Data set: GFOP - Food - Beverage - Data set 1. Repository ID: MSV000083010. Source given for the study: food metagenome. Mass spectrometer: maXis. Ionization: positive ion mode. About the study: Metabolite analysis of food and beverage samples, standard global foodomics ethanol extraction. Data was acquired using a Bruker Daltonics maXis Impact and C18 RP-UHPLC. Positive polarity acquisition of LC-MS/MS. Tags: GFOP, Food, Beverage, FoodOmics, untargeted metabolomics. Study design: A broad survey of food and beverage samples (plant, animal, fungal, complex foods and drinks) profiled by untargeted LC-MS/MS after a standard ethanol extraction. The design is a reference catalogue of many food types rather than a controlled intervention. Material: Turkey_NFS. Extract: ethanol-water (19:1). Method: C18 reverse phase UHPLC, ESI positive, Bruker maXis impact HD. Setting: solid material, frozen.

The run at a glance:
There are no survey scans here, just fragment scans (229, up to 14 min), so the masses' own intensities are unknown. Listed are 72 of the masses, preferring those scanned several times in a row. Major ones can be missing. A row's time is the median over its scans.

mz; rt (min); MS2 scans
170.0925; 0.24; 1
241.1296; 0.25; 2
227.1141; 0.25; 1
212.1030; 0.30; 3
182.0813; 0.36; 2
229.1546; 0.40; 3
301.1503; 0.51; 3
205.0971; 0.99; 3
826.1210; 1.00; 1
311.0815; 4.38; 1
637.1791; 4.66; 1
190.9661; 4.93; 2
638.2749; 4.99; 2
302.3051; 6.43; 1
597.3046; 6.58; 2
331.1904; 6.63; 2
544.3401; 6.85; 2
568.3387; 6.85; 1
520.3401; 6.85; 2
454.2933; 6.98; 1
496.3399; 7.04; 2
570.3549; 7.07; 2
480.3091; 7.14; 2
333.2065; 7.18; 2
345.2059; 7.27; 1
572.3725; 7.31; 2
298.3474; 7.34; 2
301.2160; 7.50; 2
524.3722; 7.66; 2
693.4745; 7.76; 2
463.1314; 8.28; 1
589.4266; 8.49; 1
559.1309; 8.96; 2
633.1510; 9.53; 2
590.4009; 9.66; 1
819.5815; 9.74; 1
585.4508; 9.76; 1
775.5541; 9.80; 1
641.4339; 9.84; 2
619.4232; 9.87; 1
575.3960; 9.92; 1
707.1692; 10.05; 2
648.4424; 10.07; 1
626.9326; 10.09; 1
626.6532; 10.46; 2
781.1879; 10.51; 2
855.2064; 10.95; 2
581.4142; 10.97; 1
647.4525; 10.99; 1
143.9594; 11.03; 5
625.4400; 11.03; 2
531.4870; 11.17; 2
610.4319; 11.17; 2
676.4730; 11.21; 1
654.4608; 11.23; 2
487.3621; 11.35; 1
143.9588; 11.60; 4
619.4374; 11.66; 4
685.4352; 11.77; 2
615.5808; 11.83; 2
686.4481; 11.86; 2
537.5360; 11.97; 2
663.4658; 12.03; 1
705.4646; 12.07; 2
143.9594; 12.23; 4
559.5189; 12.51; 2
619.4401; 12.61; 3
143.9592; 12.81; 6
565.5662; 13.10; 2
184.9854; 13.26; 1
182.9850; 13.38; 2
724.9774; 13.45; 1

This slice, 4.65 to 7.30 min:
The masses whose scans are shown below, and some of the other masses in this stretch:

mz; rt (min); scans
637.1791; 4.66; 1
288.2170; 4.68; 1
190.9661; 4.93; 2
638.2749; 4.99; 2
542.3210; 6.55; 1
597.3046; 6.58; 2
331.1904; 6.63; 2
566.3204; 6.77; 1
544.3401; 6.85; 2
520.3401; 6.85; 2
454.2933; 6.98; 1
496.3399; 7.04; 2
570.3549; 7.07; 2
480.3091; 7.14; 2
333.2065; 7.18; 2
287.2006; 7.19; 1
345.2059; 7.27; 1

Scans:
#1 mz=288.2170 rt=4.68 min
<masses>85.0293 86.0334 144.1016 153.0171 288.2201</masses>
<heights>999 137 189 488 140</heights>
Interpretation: The ion is C15H30NO4+. Estimated probability 1.00. Likely class: Fatty Acyls.
Assigned peaks:
85.0293: C4H5O2+
144.1016: C7H14NO2+
288.2201: C15H30NO4+ precursor

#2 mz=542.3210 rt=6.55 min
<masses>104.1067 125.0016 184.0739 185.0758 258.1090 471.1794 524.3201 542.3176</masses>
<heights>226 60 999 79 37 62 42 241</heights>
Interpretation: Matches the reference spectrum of LPC 20:5: C28H48NO7P, ion [M+H]+. (lysophosphatidylcholine).
Assigned peaks:
104.1067: C5H14NO+
184.0739: C5H15NO4P+

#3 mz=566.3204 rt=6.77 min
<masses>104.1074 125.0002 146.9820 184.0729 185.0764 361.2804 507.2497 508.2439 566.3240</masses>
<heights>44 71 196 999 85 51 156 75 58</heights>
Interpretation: The ion is C28H50NNaO7P+. Estimated probability 1.00. Likely class: Glycerophospholipids.
Assigned peaks:
104.1074: C5H14NO+
146.9820: C2H5NaO4P+
507.2497: C25H41NaO7P+ (C3H9N lost)
508.2439: C24H40NNaO7P+ (C4H10 lost)
566.3240: C28H50NNaO7P+ precursor

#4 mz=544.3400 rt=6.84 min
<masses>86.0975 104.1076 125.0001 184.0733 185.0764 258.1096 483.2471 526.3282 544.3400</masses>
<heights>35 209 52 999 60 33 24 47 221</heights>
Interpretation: LPC 20:4, C28H50NO7P, [M+H]+; lysophosphatidylcholine by its class-specific fragments. Double-bond position and branching are not determined.
Assigned peaks:
104.1076: C5H14NO+
125.0001: C2H6O4P+
184.0733: C5H15NO4P+
526.3282: C28H49NO6P+ (H2O lost)
544.3400: C28H51NO7P+ precursor

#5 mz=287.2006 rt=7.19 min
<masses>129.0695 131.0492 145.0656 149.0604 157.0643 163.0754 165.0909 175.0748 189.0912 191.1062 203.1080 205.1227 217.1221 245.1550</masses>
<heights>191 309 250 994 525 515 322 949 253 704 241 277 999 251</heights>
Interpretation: The ion is C19H27O2+. Estimated probability 1.00. Likely class: Prenol lipids.
Assigned peaks:
129.0695: C10H9+
131.0492: C9H7O+
145.0656: C10H9O+
149.0604: C9H9O2+
157.0643: C11H9O+
163.0754: C10H11O2+
165.0909: C10H13O2+
189.0912: C12H13O2+ (C7H14 lost)
191.1062: C12H15O2+ (C7H12 lost)
203.1080: C13H15O2+ (C6H12 lost)
205.1227: C13H17O2+ (C6H10 lost)
217.1221: C14H17O2+ (C5H10 lost)
245.1550: C16H21O2+ (C3H6 lost)

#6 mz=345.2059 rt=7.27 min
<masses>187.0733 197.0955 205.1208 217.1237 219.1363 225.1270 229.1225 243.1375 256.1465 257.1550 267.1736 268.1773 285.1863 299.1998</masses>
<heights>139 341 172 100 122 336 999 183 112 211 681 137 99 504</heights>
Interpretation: C21H29O4+; most likely C21H28O4 as [M+H]+. No structure assigned. Estimated probability 0.93. Likely class: Prenol lipids.
Assigned peaks:
217.1237: C14H17O2+
225.1270: C16H17O+
229.1225: C15H17O2+
243.1375: C16H19O2+
256.1465: C17H20O2+•
257.1550: C17H21O2+ (C4H8O2 lost)
285.1863: C19H25O2+ (C2H4O2 lost)
299.1998: C20H27O2+ (CH2O2 lost)
Ranked candidates for C21H28O4 [M+H]+:
0.16 COc1c(C(C)C)cc2c(c1O)C13CCC(OC1=O)C(C)(C)C3CC2
0.07 COc1c(C(C)C)cc2c(c1O)C13CCCC(C)(C)C1CC2OC3=O
0.06 CC(C)c1cc2c(c(O)c1O)C13CCCC(C)(C)C1CCC2OC3=O
0.03 COc1c(C(C)C)cc2c(c1O)CC13CCCC(C)(C(=O)O1)C3CC2
0.68 not listed

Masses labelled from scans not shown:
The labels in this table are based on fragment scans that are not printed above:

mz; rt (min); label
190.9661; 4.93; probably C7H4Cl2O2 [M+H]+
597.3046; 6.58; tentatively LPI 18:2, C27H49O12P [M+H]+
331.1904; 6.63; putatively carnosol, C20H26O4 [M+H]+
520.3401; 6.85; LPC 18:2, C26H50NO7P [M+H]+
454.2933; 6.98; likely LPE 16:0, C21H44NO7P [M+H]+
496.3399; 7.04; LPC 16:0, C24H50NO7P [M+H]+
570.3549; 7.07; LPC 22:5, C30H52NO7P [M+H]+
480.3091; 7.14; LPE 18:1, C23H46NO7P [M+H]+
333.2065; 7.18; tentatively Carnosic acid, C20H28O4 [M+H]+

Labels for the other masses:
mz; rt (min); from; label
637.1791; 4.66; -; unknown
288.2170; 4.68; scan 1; C15H30NO4+
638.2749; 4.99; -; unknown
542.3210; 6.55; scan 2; putatively LPC 20:5, C28H48NO7P [M+H]+
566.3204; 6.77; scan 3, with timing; probably [M+Na]+ of the molecule that gives 544.3401 (LPC 20:4)
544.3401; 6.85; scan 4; LPC 20:4, C28H50NO7P [M+H]+
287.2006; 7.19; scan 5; C19H27O2+
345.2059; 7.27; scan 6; probably C21H28O4 [M+H]+

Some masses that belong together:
- At 6.85 min, 2 masses probably come from one molecule, LPC 20:4 (C28H50NO7P): 544.3401 [M+H]+ and 566.3204 [M+Na]+.